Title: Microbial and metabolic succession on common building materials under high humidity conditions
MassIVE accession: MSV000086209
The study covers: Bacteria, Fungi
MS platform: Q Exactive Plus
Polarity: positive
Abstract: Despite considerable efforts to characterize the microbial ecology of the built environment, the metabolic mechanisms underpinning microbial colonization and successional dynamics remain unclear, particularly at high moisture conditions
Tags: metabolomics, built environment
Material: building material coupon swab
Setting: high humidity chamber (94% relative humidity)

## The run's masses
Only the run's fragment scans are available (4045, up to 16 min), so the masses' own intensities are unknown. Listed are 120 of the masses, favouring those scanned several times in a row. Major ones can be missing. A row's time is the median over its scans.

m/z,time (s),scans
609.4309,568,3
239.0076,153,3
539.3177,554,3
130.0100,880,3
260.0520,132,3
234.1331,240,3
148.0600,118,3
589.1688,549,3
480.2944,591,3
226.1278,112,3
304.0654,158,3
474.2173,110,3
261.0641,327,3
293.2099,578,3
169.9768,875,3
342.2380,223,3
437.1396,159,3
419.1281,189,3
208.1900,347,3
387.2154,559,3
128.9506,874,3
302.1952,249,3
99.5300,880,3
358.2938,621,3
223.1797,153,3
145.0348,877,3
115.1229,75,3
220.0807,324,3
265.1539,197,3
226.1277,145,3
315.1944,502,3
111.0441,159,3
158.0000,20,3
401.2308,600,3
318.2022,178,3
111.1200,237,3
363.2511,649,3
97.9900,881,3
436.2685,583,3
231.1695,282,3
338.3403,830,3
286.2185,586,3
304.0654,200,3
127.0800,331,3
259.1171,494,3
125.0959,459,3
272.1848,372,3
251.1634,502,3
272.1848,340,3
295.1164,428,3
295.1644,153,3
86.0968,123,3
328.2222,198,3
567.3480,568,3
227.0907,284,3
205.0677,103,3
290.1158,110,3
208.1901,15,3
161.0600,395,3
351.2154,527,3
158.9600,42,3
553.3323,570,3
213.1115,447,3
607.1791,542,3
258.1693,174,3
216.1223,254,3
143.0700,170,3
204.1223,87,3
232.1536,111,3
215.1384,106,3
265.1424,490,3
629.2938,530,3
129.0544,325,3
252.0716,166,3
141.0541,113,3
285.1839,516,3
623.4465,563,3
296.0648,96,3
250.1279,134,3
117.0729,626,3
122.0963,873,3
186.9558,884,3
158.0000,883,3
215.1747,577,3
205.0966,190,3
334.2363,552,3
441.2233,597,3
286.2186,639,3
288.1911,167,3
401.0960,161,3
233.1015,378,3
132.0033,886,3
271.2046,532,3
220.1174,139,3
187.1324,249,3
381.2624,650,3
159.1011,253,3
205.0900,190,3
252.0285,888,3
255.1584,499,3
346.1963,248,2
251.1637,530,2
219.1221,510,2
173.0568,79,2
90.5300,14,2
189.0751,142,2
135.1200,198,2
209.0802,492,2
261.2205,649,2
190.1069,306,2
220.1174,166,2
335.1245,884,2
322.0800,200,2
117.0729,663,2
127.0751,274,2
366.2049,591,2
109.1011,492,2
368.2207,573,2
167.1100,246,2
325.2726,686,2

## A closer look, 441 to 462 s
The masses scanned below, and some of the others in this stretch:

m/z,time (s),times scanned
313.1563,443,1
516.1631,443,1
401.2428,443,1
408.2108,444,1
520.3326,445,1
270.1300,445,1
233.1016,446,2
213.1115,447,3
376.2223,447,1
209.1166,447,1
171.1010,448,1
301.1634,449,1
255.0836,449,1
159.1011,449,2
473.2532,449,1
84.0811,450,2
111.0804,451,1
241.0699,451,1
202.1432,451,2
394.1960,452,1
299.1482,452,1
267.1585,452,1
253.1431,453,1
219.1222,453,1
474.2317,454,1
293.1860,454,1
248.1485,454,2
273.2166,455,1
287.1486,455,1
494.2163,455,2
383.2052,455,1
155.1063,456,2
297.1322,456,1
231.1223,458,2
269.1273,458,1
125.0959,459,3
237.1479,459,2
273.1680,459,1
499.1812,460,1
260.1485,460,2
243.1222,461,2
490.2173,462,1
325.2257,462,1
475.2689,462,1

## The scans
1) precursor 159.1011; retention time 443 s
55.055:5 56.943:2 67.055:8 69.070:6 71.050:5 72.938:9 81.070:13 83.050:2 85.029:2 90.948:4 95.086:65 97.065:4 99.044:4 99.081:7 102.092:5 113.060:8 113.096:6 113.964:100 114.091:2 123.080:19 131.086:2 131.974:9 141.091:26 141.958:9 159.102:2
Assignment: Likely formula C8H14O3 ([M+H]+, ion C8H15O3+). Estimated probability 0.97.
Annotated peaks:
55.055 = C4H7+
67.055 = C5H7+ (loss of C3H8O3)
69.070 = C5H9+ (loss of C3H6O3)
71.050 = C4H7O+ (loss of C4H8O2)
81.070 = C6H9+ (loss of C2H6O3)
95.086 = C7H11+ (loss of CH2O2 + H2O)
97.065 = C6H9O+ (loss of C2H6O2)
99.044 = C5H7O2+ (loss of C3H8O)
99.081 = C6H11O+ (loss of C2H4O2)
113.060 = C6H9O2+ (loss of C2H6O)
113.096 = C7H13O+ (loss of CH2O2)
123.080 = C8H11O+ (loss of 2 H2O)
141.091 = C8H13O2+ (loss of H2O)
159.102 = C8H15O3+ precursor

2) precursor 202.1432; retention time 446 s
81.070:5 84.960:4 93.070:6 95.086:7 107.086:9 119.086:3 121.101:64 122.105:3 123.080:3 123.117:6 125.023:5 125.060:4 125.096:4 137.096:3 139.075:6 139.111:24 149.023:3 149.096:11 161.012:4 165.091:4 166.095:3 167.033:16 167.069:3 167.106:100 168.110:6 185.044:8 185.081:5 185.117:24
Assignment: Likely formula C10H16O3 ([M+NH4]+, ion C10H20NO3+). Estimated probability 0.95.
Annotated peaks:
81.070 = C6H9+
93.070 = C7H9+
95.086 = C7H11+
107.086 = C8H11+
121.101 = C9H13+
123.117 = C9H15+ (loss of CH5NO3)
125.060 = C7H9O2+
139.075 = C8H11O2+
139.111 = C9H15O+ (loss of CH5NO2)
149.096 = C10H13O+ (loss of 2 H2O + NH3)
167.106 = C10H15O2+ (loss of H2O + NH3)
185.117 = C10H17O3+ (loss of NH3)

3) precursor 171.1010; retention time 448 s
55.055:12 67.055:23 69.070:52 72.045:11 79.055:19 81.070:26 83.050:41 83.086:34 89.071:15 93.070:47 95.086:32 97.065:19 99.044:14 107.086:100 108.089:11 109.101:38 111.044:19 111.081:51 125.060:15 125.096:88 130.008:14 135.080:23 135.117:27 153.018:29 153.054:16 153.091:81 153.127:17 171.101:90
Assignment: Likely formula C9H14O3 ([M+H]+, ion C9H15O3+). Estimated probability 0.96.
Annotated peaks:
55.055 = C4H7+
67.055 = C5H7+
69.070 = C5H9+
79.055 = C6H7+ (loss of C3H8O3)
81.070 = C6H9+ (loss of C3H6O3)
83.050 = C5H7O+ (loss of C4H8O2)
83.086 = C6H11+ (loss of C3H4O3)
93.070 = C7H9+ (loss of C2H6O3)
95.086 = C7H11+ (loss of C2H4O3)
97.065 = C6H9O+ (loss of C3H6O2)
99.044 = C5H7O2+ (loss of C4H8O)
107.086 = C8H11+ (loss of CH2O2 + H2O)
109.101 = C8H13+ (loss of CH2O3)
111.044 = C6H7O2+ (loss of C3H8O)
111.081 = C7H11O+ (loss of C2H4O2)
125.060 = C7H9O2+ (loss of C2H6O)
125.096 = C8H13O+ (loss of CH2O2)
135.080 = C9H11O+ (loss of 2 H2O)
153.091 = C9H13O2+ (loss of H2O)
171.101 = C9H15O3+ precursor
Candidates for C9H14O3 [M+H]+, with the chance of each:
0.19 4-hydroxybut-2-enyl 2-methylbut-2-enoate, CC=C(C)C(=O)OCC=CCO
0.05 Myrotheciumone A, CC1C2CC(=O)OC2CC1(C)O
0.76 other

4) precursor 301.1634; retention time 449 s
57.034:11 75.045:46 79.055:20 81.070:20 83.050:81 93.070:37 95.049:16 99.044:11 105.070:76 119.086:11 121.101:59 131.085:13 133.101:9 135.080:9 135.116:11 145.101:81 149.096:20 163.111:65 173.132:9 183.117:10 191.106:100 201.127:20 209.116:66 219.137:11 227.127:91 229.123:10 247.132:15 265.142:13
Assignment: Composition C15H25O6+; not identified further. Estimated probability 1.00.
Annotated peaks:
57.034 = C3H5O+
75.045 = C3H7O2+
79.055 = C6H7+
81.070 = C6H9+
83.050 = C5H7O+
93.070 = C7H9+
95.049 = C6H7O+
99.044 = C5H7O2+
105.070 = C8H9+
119.086 = C9H11+
121.101 = C9H13+
131.085 = C10H11+
133.101 = C10H13+
135.080 = C9H11O+
135.116 = C10H15+
145.101 = C11H13+
149.096 = C10H13O+
163.111 = C11H15O+
173.132 = C13H17+
183.117 = C14H15+
191.106 = C12H15O2+
201.127 = C14H17O+
209.116 = C12H17O3+ (loss of C3H8O3)
219.137 = C14H19O2+
227.127 = C12H19O4+ (loss of C3H6O2)
229.123 = C15H17O2+
247.132 = C15H19O3+ (loss of 3 H2O)

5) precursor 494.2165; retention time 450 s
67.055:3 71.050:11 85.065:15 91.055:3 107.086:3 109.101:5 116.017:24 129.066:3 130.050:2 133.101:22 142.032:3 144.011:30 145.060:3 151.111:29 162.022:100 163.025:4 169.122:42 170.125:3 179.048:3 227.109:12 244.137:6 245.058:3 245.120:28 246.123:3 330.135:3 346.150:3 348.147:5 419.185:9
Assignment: Likely formula C20H35N3O9S ([M+H]+, ion C20H36N3O9S+). Estimated probability 0.92.
Annotated peaks:
71.050 = C4H7O+
85.065 = C5H9O+
109.101 = C8H13+
116.017 = C4H6NOS+
133.101 = C10H13+
144.011 = C5H6NO2S+
151.111 = C10H15O+
162.022 = C5H8NO3S+
169.122 = C10H17O2+
227.109 = C12H19O2S+
244.137 = C12H22NO2S+
245.120 = C12H21O3S+
348.147 = C15H26NO6S+
419.185 = C18H31N2O7S+ (loss of C2H5NO2)
Candidates for C20H35N3O9S [M+H]+, with the chance of each:
0.18 NC(CCC(=O)NC(CSC(CCCCCCCO)CC(=O)O)C(=O)NCC(=O)O)C(=O)O (in silico)
0.82 other

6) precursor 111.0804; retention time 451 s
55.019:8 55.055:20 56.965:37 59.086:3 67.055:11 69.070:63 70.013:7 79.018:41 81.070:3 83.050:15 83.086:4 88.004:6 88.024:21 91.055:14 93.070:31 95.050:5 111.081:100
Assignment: Composition C7H11O+; not identified further. Estimated probability 0.99.
Annotated peaks:
55.019 = C3H3O+ (loss of C4H8)
55.055 = C4H7+ (loss of C3H4O)
67.055 = C5H7+ (loss of C2H4O)
69.070 = C5H9+ (loss of C2H2O)
81.070 = C6H9+ (loss of CH2O)
83.050 = C5H7O+ (loss of C2H4)
83.086 = C6H11+ (loss of CO)
93.070 = C7H9+ (loss of H2O)
95.050 = C6H7O+ (loss of CH4)
111.081 = C7H11O+ precursor

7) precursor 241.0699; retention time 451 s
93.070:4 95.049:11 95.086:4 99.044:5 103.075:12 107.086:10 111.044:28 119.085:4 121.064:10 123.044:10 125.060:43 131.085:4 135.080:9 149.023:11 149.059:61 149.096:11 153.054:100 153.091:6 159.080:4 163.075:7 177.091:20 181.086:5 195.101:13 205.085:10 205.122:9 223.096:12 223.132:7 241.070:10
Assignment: Likely formula C11H12O6 ([M+H]+, ion C11H13O6+). Estimated probability 0.96.
Annotated peaks:
93.070 = C7H9+
95.049 = C6H7O+
95.086 = C7H11+
99.044 = C5H7O2+
107.086 = C8H11+
111.044 = C6H7O2+
119.085 = C9H11+
121.064 = C8H9O+
123.044 = C7H7O2+
125.060 = C7H9O2+
135.080 = C9H11O+
149.023 = C8H5O3+ (loss of C3H8O3)
149.059 = C9H9O2+ (loss of C2H4O4)
153.054 = C8H9O3+ (loss of C3H4O3)
153.091 = C9H13O2+ (loss of C2O4)
163.075 = C10H11O2+ (loss of CH2O4)
241.070 = C11H13O6+ precursor

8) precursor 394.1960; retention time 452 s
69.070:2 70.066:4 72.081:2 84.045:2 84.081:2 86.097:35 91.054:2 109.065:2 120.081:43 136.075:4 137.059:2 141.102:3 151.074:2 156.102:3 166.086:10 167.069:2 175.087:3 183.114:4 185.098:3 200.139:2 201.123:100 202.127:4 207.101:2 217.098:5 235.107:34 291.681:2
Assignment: Likely formula C19H27N3O6 ([M+H]+, ion C19H28N3O6+). Estimated probability 0.95.
Annotated peaks:
86.097 = C5H12N+
120.081 = C8H10N+
136.075 = C8H10NO+
166.086 = C9H12NO2+
183.114 = C9H15N2O2+
201.123 = C9H17N2O3+
217.098 = C12H13N2O2+
235.107 = C12H15N2O3+
Candidates for C19H27N3O6 [M+H]+, with the chance of each:
0.52 Asp-Ile-Phe, CCC(C)C(NC(=O)C(N)CC(=O)O)C(=O)NC(Cc1ccccc1)C(=O)O
0.07 Asp-Leu-Phe, CC(C)CC(NC(=O)C(N)CC(=O)O)C(=O)NC(Cc1ccccc1)C(=O)O
0.41 other

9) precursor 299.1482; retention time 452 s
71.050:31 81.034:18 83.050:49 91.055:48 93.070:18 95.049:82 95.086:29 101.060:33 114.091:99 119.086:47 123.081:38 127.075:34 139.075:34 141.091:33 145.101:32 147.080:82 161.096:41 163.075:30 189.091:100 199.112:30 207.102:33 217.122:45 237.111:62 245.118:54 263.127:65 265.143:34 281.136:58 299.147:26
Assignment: Likely formula C15H22O6 ([M+H]+, ion C15H23O6+). Estimated probability 0.91.
Annotated peaks:
71.050 = C4H7O+
81.034 = C5H5O+
83.050 = C5H7O+
91.055 = C7H7+
93.070 = C7H9+
95.049 = C6H7O+
95.086 = C7H11+
101.060 = C5H9O2+
119.086 = C9H11+
123.081 = C8H11O+
127.075 = C7H11O2+
139.075 = C8H11O2+
141.091 = C8H13O2+
145.101 = C11H13+
147.080 = C10H11O+
161.096 = C11H13O+
163.075 = C10H11O2+
189.091 = C12H13O2+
199.112 = C14H15O+
207.102 = C12H15O3+ (loss of C3H8O3)
217.122 = C14H17O2+
237.111 = C13H17O4+ (loss of C2H6O2)
245.118 = C15H17O3+ (loss of 3 H2O)
263.127 = C15H19O4+ (loss of 2 H2O)
299.147 = C15H23O6+ precursor

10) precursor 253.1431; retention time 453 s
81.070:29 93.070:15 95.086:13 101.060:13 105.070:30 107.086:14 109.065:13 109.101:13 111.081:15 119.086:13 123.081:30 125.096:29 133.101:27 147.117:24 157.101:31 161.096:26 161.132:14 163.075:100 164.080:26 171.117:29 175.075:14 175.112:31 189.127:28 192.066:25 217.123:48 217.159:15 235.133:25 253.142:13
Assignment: Likely formula C14H20O4 ([M+H]+, ion C14H21O4+). Estimated probability 0.95.
Annotated peaks:
81.070 = C6H9+
93.070 = C7H9+
95.086 = C7H11+
101.060 = C5H9O2+
105.070 = C8H9+
107.086 = C8H11+
109.065 = C7H9O+
109.101 = C8H13+
111.081 = C7H11O+
119.086 = C9H11+
123.081 = C8H11O+
125.096 = C8H13O+
133.101 = C10H13+
147.117 = C11H15+
157.101 = C12H13+
161.096 = C11H13O+ (loss of C3H8O3)
161.132 = C12H17+ (loss of C2H4O4)
163.075 = C10H11O2+ (loss of C4H10O2)
171.117 = C13H15+
175.075 = C11H11O2+
175.112 = C12H15O+ (loss of C2H6O3)
189.127 = C13H17O+ (loss of CH2O2 + H2O)
217.123 = C14H17O2+ (loss of 2 H2O)
235.133 = C14H19O3+ (loss of H2O)
253.142 = C14H21O4+ precursor

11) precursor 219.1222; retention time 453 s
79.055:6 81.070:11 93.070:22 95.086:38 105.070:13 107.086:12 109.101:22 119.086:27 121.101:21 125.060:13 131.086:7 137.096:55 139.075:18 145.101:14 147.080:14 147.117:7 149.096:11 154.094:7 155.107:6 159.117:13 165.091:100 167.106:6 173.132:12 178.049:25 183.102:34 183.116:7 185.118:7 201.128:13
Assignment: Likely formula C10H18O5 ([M+H]+, ion C10H19O5+). Estimated probability 0.94.
Annotated peaks:
79.055 = C6H7+
81.070 = C6H9+
93.070 = C7H9+
95.086 = C7H11+
105.070 = C8H9+
107.086 = C8H11+
109.101 = C8H13+
119.086 = C9H11+
121.101 = C9H13+
125.060 = C7H9O2+
137.096 = C9H13O+
139.075 = C8H11O2+
147.080 = C10H11O+
155.107 = C9H15O2+ (loss of CH2O2 + H2O)
165.091 = C10H13O2+ (loss of 3 H2O)
183.102 = C10H15O3+ (loss of 2 H2O)

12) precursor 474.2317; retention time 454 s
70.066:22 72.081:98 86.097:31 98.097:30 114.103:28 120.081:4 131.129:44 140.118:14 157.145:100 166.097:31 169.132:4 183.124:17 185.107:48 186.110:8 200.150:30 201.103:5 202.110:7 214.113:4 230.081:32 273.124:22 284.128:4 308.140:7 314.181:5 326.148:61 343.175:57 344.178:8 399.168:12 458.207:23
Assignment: Low-mass fragments fit 166.097 C8H12N3O+, 157.145 C7H17N4+, 140.118 C7H14N3+, 131.129 C5H15N4+, 98.097 C6H12N+, 86.097 C5H12N+, 72.081 C4H10N+, 70.066 C4H8N+.

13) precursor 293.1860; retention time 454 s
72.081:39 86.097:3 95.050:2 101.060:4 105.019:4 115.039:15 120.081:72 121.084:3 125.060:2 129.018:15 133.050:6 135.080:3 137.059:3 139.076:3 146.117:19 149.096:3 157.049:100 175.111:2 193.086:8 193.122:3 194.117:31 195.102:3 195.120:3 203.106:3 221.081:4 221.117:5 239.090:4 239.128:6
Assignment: Low-mass fragments fit 120.081 C8H10N+, 115.039 C5H7O3+, 72.081 C4H10N+.

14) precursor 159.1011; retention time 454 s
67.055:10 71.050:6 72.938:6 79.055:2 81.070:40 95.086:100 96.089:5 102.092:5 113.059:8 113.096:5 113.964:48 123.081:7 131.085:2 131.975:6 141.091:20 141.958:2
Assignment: Likely formula C8H14O3 ([M+H]+, ion C8H15O3+). Estimated probability 0.96.
Annotated peaks:
67.055 = C5H7+ (loss of C3H8O3)
71.050 = C4H7O+ (loss of C4H8O2)
81.070 = C6H9+ (loss of C2H6O3)
95.086 = C7H11+ (loss of CH2O2 + H2O)
113.059 = C6H9O2+ (loss of C2H6O)
113.096 = C7H13O+ (loss of CH2O2)
123.081 = C8H11O+ (loss of 2 H2O)
141.091 = C8H13O2+ (loss of H2O)

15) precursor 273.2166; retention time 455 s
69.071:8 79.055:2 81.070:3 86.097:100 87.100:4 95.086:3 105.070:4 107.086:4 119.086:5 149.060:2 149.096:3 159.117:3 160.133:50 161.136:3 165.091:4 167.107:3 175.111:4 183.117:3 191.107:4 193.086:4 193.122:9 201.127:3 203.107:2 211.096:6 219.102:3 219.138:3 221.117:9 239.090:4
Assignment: Likely formula C14H28N2O3 ([M+H]+, ion C14H29N2O3+). Estimated probability 0.94.
Annotated peaks:
69.071 = C5H9+
86.097 = C5H12N+
119.086 = C9H11+
160.133 = C8H18NO2+

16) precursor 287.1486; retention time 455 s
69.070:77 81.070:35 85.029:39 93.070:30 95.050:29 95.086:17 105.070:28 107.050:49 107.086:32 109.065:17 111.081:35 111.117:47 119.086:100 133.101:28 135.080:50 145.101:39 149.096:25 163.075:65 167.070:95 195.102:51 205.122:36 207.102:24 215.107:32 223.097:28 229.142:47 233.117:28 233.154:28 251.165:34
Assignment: Ion formula probably C14H23O6+. Estimated probability 0.82.
Annotated peaks:
69.070 = C5H9+
81.070 = C6H9+
85.029 = C4H5O2+
93.070 = C7H9+
95.050 = C6H7O+
95.086 = C7H11+
105.070 = C8H9+
107.050 = C7H7O+
107.086 = C8H11+
109.065 = C7H9O+
111.081 = C7H11O+
111.117 = C8H15+
119.086 = C9H11+
133.101 = C10H13+
135.080 = C9H11O+
145.101 = C11H13+
149.096 = C10H13O+
167.070 = C9H11O3+
195.102 = C11H15O3+ (loss of C3H8O3)
205.122 = C13H17O2+
207.102 = C12H15O3+
215.107 = C14H15O2+
223.097 = C12H15O4+
233.117 = C14H17O3+ (loss of 3 H2O)

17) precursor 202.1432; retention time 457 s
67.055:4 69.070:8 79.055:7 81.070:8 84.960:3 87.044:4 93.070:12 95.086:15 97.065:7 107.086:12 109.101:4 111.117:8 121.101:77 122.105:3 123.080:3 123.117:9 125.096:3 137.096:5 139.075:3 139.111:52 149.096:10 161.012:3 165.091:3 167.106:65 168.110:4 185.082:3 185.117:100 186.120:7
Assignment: Likely formula C10H16O3 ([M+NH4]+, ion C10H20NO3+). Estimated probability 0.97.
Annotated peaks:
69.070 = C5H9+
79.055 = C6H7+
81.070 = C6H9+
93.070 = C7H9+
95.086 = C7H11+
97.065 = C6H9O+
107.086 = C8H11+
109.101 = C8H13+ (loss of C2H7NO3)
111.117 = C8H15+ (loss of C2H5NO3)
121.101 = C9H13+
123.117 = C9H15+ (loss of CH5NO3)
137.096 = C9H13O+
139.111 = C9H15O+ (loss of CH5NO2)
149.096 = C10H13O+ (loss of 2 H2O + NH3)
167.106 = C10H15O2+ (loss of H2O + NH3)
185.117 = C10H17O3+ (loss of NH3)

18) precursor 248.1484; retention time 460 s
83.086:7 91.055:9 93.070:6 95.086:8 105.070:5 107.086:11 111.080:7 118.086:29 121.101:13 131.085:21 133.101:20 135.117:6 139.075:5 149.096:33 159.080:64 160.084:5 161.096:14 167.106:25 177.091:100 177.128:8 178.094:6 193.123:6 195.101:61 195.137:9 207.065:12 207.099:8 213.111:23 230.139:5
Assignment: Composition C11H22NO5+; not identified further. Estimated probability 1.00.
Annotated peaks:
83.086 = C6H11+
91.055 = C7H7+
93.070 = C7H9+
95.086 = C7H11+
105.070 = C8H9+
107.086 = C8H11+
111.080 = C7H11O+
121.101 = C9H13+
131.085 = C10H11+
133.101 = C10H13+
135.117 = C10H15+
139.075 = C8H11O2+
149.096 = C10H13O+
159.080 = C11H11O+
167.106 = C10H15O2+
177.091 = C11H13O2+
195.101 = C11H15O3+ (loss of 2 H2O + NH3)
230.139 = C11H20NO4+ (loss of H2O)

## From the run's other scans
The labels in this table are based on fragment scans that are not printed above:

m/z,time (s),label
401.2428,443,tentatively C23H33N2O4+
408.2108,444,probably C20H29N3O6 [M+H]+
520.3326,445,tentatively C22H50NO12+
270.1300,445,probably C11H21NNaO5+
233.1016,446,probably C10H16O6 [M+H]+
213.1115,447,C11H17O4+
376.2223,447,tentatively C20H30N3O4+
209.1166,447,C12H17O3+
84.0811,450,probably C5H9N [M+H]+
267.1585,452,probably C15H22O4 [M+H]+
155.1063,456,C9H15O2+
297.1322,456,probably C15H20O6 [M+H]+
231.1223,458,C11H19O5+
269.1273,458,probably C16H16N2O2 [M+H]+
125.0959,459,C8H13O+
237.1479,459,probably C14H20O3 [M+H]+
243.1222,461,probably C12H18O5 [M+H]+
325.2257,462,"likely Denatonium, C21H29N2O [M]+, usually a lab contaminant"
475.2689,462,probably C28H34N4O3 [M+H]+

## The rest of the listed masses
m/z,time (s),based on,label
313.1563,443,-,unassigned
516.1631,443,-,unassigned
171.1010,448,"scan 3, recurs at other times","probably C9H14O3 [M+H]+ (perhaps background, or a peak's tail)"
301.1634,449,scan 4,C15H25O6+
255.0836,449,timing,probably [M+Na]+ of the molecule that gives 233.1016 (C10H16O6)
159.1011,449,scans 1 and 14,probably C8H14O3 [M+H]+
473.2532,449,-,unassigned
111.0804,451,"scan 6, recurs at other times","C7H11O+ (perhaps background, or a peak's tail)"
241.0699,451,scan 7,probably C11H12O6 [M+H]+
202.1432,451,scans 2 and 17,probably C10H16O3 [M+NH4]+
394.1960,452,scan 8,probably C19H27N3O6 [M+H]+
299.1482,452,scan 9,probably C15H22O6 [M+H]+
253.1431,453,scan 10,probably C14H20O4 [M+H]+
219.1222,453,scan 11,probably C10H18O5 [M+H]+
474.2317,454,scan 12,unassigned
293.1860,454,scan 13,unassigned
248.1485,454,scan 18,C11H22NO5+
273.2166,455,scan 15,probably C14H28N2O3 [M+H]+
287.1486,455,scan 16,tentatively C14H23O6+
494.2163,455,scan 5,probably C20H35N3O9S [M+H]+
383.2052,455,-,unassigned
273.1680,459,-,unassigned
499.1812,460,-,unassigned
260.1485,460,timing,probably [M+NH4]+ of the molecule that gives 243.1222 (C12H18O5)
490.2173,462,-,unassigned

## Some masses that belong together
- At 446 s, 2 masses probably come from one molecule, C10H16O6: 233.1016 [M+H]+ and 255.0836 [M+Na]+.
- At 461 s, 2 masses probably come from one molecule, C12H18O5: 243.1222 [M+H]+ and 260.1485 [M+NH4]+.